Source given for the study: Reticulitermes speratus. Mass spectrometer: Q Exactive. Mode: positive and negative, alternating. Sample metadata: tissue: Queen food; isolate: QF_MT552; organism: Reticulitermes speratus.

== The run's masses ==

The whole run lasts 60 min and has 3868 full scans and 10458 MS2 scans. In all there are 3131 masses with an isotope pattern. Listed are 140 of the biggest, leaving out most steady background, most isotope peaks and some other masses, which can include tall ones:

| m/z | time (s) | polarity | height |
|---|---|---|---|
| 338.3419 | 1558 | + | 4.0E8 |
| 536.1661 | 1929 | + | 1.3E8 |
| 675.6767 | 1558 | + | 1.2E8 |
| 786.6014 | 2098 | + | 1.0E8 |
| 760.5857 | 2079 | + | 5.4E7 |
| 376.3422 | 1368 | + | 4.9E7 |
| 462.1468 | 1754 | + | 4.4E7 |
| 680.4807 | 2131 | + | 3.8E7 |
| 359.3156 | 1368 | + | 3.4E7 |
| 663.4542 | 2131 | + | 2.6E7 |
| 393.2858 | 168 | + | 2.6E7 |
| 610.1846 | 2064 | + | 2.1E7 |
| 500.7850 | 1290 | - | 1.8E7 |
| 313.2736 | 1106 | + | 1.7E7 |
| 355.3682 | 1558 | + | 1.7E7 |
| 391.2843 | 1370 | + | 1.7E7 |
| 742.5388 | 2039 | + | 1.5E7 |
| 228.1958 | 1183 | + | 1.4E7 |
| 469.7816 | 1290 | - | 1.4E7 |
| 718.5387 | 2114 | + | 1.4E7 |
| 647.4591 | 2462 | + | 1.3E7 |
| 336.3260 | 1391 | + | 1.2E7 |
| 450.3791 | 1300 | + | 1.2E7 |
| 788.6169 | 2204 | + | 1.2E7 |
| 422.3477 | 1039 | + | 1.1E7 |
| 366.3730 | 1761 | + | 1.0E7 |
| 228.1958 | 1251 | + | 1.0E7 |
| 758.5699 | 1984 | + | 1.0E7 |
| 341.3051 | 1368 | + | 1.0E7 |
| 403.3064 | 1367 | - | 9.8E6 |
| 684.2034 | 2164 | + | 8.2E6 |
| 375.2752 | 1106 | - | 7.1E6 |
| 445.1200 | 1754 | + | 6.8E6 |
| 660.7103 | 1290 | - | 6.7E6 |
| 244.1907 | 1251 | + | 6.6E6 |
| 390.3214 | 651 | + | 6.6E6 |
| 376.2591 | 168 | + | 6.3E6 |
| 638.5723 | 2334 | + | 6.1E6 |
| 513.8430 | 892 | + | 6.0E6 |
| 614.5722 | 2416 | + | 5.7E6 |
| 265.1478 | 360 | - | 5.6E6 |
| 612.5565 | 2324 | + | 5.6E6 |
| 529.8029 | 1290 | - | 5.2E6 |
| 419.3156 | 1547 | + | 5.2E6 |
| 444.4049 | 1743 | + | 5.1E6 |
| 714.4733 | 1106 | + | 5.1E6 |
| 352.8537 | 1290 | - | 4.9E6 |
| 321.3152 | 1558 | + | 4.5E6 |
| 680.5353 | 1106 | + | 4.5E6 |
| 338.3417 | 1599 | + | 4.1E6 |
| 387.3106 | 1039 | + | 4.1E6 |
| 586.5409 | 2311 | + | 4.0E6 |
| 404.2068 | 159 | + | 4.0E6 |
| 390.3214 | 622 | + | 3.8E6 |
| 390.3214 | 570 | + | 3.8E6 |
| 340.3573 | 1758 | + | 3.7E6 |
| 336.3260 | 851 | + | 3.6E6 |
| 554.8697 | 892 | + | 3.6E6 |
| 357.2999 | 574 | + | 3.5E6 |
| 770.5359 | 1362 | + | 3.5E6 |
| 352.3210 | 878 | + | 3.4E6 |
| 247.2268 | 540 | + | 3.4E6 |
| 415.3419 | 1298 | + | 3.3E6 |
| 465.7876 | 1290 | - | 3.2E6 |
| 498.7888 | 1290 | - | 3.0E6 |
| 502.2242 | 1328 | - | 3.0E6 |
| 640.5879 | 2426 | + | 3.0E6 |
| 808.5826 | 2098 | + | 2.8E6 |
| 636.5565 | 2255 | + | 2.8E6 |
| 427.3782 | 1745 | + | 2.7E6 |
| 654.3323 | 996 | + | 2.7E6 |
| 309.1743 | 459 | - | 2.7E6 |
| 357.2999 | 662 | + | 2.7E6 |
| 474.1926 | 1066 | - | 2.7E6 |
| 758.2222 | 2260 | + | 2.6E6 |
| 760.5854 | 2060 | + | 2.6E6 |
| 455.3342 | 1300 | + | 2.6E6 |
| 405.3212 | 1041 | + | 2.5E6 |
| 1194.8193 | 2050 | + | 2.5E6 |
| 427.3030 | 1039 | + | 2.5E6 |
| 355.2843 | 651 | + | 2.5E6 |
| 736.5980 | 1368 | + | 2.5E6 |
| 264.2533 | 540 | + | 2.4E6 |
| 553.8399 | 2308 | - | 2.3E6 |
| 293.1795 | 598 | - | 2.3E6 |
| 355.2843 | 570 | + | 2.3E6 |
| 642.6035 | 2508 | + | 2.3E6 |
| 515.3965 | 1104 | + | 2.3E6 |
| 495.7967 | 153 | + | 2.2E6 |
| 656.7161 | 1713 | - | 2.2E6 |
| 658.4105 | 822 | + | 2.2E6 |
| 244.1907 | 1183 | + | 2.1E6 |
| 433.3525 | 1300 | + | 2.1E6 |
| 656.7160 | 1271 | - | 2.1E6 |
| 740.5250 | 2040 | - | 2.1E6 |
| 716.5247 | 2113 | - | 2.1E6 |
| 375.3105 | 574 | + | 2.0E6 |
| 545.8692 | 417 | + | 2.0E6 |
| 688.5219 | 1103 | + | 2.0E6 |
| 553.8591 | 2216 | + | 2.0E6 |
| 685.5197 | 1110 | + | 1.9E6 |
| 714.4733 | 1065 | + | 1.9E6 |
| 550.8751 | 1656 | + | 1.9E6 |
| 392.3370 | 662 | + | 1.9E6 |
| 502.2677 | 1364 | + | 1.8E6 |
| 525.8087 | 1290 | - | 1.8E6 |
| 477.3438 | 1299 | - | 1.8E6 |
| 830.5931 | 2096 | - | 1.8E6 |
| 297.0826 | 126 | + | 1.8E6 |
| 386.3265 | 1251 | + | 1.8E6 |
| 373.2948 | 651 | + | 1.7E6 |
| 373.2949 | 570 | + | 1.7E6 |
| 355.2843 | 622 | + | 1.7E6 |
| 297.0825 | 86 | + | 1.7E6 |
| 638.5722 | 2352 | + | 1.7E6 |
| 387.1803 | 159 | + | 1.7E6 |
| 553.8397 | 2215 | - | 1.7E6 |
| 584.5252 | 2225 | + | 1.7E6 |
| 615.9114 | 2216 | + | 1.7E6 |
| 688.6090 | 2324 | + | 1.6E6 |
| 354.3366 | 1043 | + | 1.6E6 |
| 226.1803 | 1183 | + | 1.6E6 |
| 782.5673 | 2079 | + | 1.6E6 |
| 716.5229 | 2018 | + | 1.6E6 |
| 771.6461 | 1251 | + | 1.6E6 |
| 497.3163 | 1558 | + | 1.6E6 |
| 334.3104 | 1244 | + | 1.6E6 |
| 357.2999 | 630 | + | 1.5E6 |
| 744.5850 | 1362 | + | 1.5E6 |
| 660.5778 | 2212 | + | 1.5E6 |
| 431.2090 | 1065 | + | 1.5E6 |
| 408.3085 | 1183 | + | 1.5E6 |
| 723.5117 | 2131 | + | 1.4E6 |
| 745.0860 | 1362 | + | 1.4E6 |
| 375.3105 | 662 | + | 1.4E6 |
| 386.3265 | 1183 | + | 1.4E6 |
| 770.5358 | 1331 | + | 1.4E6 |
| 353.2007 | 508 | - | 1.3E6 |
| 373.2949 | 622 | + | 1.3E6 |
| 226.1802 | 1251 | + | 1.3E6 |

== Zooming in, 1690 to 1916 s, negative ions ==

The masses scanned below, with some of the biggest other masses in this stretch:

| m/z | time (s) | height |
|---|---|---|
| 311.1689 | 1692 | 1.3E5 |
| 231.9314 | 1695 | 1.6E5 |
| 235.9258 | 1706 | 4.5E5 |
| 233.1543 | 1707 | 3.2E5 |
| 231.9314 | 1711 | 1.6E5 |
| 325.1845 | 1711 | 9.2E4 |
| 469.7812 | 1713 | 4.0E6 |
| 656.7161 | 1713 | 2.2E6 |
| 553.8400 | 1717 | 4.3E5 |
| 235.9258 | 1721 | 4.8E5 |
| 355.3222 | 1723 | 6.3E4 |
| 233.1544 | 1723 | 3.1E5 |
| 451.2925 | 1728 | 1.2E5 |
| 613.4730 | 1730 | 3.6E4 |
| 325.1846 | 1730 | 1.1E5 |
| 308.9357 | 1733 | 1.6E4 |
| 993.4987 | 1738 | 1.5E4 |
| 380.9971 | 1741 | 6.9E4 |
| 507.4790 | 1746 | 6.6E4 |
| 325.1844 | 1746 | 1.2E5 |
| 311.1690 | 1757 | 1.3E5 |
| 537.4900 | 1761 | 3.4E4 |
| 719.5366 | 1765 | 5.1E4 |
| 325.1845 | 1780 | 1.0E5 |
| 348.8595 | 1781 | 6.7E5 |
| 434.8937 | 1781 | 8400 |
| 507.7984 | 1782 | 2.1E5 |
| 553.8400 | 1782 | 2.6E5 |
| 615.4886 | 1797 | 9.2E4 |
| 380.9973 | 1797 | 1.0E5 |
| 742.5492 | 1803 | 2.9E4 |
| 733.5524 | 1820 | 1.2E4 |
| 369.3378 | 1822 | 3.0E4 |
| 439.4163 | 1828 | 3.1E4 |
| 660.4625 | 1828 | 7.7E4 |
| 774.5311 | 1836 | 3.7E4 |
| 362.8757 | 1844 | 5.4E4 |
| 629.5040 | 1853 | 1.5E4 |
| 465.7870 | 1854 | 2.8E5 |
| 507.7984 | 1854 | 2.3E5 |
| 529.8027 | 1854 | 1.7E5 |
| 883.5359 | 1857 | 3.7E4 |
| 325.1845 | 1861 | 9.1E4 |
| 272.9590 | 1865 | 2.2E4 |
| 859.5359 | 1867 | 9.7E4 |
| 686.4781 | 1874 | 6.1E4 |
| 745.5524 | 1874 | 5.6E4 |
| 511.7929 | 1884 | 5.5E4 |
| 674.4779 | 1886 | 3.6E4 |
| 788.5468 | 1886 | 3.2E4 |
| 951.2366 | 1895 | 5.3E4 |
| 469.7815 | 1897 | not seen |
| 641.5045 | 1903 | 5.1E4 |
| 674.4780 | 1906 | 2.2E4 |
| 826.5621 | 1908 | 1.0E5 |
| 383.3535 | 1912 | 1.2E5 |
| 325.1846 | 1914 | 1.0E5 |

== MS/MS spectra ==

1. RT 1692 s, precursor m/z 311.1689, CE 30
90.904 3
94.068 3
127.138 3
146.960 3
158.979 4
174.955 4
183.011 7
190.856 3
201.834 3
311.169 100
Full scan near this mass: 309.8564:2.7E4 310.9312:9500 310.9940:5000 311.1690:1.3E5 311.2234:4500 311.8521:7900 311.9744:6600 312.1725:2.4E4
Best ion formula, uncertain: C17H27O3S-. This spectrum alone may not be enough to confirm it.

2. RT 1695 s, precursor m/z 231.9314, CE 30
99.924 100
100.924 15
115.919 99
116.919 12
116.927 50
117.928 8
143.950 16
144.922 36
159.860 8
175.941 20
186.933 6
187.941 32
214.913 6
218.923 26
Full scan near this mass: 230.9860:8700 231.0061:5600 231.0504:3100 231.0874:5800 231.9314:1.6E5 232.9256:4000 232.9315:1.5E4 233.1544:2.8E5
Likely inorganic or metal-containing ion.

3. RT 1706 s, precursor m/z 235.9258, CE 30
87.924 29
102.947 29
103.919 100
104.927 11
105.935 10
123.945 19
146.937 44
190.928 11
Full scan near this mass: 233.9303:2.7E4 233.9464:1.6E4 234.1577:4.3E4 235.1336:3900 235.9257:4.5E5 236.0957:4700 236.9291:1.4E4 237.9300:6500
Likely inorganic or metal-containing ion.

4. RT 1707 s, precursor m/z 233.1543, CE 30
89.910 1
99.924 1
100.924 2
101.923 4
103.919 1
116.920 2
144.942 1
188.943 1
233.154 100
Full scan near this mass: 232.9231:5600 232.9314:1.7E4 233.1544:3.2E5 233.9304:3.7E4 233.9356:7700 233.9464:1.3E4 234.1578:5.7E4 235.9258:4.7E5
Likely inorganic or metal-containing ion.

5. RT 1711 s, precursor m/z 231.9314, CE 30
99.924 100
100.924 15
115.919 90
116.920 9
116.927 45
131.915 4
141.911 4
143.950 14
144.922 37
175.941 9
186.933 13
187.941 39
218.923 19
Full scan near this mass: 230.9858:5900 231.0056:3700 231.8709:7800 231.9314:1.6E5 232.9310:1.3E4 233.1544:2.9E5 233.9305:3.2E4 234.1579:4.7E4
Likely inorganic or metal-containing ion.

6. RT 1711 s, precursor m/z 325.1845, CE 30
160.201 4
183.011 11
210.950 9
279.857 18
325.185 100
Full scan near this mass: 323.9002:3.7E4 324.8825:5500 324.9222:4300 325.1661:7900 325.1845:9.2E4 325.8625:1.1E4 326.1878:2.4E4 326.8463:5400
Likely formula C18H30O3S ([M-H]-, ion C18H29O3S-).

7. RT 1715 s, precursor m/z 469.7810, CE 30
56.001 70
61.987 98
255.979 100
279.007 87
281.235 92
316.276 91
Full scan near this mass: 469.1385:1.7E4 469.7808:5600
Likely inorganic or metal-containing ion. This scan alone may not settle the call. The spectrum may be mixed.

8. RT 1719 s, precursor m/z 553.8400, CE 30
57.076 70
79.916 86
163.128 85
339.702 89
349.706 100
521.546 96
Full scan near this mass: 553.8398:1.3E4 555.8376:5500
Likely inorganic or metal-containing ion.

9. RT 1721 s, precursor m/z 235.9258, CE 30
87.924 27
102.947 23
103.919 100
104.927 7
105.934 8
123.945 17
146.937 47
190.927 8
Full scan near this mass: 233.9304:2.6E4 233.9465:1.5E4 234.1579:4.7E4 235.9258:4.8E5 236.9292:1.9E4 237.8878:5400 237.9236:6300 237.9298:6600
Likely inorganic or metal-containing ion.

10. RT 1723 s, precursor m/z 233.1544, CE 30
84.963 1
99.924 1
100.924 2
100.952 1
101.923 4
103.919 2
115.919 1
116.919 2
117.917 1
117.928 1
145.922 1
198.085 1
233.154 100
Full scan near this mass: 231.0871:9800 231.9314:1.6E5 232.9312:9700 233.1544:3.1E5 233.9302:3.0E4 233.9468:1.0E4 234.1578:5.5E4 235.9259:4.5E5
Likely inorganic or metal-containing ion.

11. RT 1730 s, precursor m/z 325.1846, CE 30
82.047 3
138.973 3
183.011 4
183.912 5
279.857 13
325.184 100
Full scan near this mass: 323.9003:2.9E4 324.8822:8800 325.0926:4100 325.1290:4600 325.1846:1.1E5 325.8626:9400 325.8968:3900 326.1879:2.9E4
Best ion formula, uncertain: C18H29O3S-. This scan alone may not settle the call.

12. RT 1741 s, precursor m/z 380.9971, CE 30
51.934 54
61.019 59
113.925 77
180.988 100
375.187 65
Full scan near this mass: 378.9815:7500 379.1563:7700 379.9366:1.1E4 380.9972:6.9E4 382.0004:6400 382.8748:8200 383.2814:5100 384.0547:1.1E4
Likely inorganic or metal-containing ion.

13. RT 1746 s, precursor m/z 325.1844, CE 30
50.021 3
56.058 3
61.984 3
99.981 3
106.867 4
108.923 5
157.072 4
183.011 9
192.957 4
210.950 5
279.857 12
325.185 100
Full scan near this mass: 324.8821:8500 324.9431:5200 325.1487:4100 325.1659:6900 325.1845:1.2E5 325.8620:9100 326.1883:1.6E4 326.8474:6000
Best ion formula, uncertain: C18H29O3S-. This spectrum alone may not be enough to confirm it.

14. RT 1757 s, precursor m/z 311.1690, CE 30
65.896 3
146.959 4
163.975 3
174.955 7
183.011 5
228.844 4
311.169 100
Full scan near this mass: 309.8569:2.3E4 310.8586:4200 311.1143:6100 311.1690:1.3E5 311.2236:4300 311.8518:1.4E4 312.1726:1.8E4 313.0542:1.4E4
Best ion formula, uncertain: C17H27O3S-. This spectrum alone may not be enough to confirm it.

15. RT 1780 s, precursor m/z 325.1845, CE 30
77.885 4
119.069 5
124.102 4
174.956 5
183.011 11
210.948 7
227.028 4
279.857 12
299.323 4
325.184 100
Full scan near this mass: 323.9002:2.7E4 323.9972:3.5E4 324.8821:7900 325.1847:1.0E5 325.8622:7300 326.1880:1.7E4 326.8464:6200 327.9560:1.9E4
Best ion formula, uncertain: C18H29O3S-. This spectrum alone may not be enough to confirm it.

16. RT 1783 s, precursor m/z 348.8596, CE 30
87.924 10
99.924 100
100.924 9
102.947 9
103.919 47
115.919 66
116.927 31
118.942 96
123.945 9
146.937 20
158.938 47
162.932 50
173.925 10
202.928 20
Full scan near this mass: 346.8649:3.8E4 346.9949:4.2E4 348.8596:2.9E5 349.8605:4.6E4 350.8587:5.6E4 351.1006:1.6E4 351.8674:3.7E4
Likely inorganic or metal-containing ion.

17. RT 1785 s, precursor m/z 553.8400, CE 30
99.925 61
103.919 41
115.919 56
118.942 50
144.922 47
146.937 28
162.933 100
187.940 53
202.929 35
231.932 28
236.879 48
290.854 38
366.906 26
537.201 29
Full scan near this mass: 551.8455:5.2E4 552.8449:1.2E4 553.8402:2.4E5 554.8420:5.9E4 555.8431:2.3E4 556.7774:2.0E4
Likely inorganic or metal-containing ion.

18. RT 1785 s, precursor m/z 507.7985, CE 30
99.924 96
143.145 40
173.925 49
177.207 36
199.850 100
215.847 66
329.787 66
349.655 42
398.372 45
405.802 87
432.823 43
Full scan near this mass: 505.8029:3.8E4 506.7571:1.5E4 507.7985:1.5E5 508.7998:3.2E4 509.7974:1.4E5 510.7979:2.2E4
Likely inorganic or metal-containing ion.

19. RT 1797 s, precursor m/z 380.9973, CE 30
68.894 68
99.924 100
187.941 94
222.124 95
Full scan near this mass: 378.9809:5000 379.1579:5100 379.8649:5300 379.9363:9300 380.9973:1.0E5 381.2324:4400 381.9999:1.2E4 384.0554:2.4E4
Likely inorganic or metal-containing ion.

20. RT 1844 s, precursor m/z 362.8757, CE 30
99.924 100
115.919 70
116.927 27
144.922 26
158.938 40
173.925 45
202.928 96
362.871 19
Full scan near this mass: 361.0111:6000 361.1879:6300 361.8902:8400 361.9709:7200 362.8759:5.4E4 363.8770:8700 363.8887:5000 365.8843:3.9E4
Likely inorganic or metal-containing ion.

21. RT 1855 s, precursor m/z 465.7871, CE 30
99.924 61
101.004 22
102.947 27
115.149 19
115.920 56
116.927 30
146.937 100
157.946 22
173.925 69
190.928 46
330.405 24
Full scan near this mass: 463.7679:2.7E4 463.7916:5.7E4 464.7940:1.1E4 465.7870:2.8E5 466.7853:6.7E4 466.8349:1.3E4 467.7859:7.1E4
Likely inorganic or metal-containing ion.

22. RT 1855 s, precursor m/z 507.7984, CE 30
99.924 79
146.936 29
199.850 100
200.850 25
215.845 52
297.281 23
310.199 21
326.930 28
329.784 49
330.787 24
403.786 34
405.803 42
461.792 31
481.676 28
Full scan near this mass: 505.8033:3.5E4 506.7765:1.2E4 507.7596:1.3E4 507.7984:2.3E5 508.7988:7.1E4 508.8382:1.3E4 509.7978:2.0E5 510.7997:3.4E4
Likely inorganic or metal-containing ion.

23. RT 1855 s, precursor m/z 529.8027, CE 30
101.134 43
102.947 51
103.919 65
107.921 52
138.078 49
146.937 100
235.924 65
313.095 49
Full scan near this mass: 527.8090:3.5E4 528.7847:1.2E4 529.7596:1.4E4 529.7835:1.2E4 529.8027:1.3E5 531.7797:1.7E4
Likely inorganic or metal-containing ion.

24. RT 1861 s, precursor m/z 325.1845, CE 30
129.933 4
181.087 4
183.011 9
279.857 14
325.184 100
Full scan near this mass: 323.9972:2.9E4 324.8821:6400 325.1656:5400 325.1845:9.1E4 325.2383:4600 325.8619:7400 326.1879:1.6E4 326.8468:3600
Best ion formula, uncertain: C18H29O3S-. This scan alone may not settle the call.

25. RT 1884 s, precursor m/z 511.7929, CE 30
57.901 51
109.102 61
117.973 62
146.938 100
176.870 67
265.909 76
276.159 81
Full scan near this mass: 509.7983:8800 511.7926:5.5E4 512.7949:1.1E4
Likely inorganic or metal-containing ion.

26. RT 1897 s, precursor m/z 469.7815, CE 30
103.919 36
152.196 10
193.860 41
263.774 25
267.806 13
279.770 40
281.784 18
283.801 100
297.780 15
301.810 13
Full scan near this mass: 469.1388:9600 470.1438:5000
Likely inorganic or metal-containing ion.

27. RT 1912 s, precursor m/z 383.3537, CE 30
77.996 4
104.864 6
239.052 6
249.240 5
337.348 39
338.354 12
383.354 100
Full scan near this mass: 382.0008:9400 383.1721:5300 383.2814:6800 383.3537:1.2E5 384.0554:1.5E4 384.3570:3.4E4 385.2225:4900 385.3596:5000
Composition C24H47O3-; not identified further. Likely class: Fatty Acyls. This scan alone may not settle the call.
Fragment ions:
- m/z 337.348 C23H45O- (CH2O2 lost)
- m/z 383.354 C24H47O3- (precursor)

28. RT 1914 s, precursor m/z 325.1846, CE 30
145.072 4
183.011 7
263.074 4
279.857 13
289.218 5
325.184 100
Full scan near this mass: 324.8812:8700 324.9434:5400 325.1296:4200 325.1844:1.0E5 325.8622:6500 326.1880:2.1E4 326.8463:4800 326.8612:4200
Best ion formula, uncertain: C18H29O3S-. This scan alone may not settle the call.

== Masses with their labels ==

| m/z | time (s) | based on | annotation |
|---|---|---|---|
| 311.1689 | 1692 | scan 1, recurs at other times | tentatively C17H27O3S- (perhaps background, or a peak's tail) |
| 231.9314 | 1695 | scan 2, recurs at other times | probably an inorganic or metal-containing ion (perhaps background, or a peak's tail) |
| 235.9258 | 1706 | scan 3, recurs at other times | probably an inorganic or metal-containing ion (perhaps background, or a peak's tail) |
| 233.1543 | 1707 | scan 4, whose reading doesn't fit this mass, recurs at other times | no label (perhaps background, or a peak's tail) |
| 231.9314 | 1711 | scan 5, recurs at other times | probably an inorganic or metal-containing ion (perhaps background, or a peak's tail) |
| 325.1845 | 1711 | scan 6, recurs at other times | probably C18H30O3S [M-H]- (perhaps background, or a peak's tail) |
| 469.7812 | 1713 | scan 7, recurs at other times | probably an inorganic or metal-containing ion (perhaps background, or a peak's tail) |
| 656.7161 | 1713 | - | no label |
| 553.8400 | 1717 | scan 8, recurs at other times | probably an inorganic or metal-containing ion (perhaps background, or a peak's tail) |
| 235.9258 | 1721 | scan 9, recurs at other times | probably an inorganic or metal-containing ion (perhaps background, or a peak's tail) |
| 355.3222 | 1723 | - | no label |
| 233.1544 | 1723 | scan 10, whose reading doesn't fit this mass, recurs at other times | no label (perhaps background, or a peak's tail) |
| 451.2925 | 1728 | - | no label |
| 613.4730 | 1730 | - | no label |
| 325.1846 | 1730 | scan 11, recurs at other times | tentatively C18H29O3S- (perhaps background, or a peak's tail) |
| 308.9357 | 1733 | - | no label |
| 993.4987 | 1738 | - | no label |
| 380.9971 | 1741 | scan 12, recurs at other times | probably an inorganic or metal-containing ion (perhaps background, or a peak's tail) |
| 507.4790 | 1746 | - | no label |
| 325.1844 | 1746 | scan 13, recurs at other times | tentatively C18H29O3S- (perhaps background, or a peak's tail) |
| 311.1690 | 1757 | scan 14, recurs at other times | tentatively C17H27O3S- (perhaps background, or a peak's tail) |
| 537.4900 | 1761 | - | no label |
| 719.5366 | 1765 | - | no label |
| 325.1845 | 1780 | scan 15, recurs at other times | tentatively C18H29O3S- (perhaps background, or a peak's tail) |
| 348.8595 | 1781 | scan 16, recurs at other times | probably an inorganic or metal-containing ion (perhaps background, or a peak's tail) |
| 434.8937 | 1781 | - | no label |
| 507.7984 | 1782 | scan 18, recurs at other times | probably an inorganic or metal-containing ion (perhaps background, or a peak's tail) |
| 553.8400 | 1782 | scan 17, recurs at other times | probably an inorganic or metal-containing ion (perhaps background, or a peak's tail) |
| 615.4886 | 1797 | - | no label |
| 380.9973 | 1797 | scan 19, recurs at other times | probably an inorganic or metal-containing ion (perhaps background, or a peak's tail) |
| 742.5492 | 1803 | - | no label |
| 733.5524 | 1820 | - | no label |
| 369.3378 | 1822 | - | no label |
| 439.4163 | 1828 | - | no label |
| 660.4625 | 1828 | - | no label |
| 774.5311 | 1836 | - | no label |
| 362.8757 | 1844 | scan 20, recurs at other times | probably an inorganic or metal-containing ion (perhaps background, or a peak's tail) |
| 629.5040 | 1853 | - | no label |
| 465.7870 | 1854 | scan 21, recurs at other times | probably an inorganic or metal-containing ion (perhaps background, or a peak's tail) |
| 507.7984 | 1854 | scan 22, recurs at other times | probably an inorganic or metal-containing ion (perhaps background, or a peak's tail) |
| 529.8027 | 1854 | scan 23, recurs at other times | probably an inorganic or metal-containing ion (perhaps background, or a peak's tail) |
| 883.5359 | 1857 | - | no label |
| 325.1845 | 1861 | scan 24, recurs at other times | tentatively C18H29O3S- (perhaps background, or a peak's tail) |
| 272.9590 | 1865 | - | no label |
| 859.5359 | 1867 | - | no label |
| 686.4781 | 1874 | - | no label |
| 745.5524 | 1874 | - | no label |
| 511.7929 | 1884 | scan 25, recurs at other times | probably an inorganic or metal-containing ion (perhaps background, or a peak's tail) |
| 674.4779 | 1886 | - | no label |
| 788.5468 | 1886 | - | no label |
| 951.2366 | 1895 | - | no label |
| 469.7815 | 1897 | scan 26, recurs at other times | probably an inorganic or metal-containing ion (not in the survey scan, so doubtful) (perhaps background, or a peak's tail) |
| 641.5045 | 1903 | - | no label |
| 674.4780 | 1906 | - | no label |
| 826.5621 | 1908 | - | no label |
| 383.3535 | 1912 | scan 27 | probably C24H47O3- |
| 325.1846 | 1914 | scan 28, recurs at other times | tentatively C18H29O3S- (perhaps background, or a peak's tail) |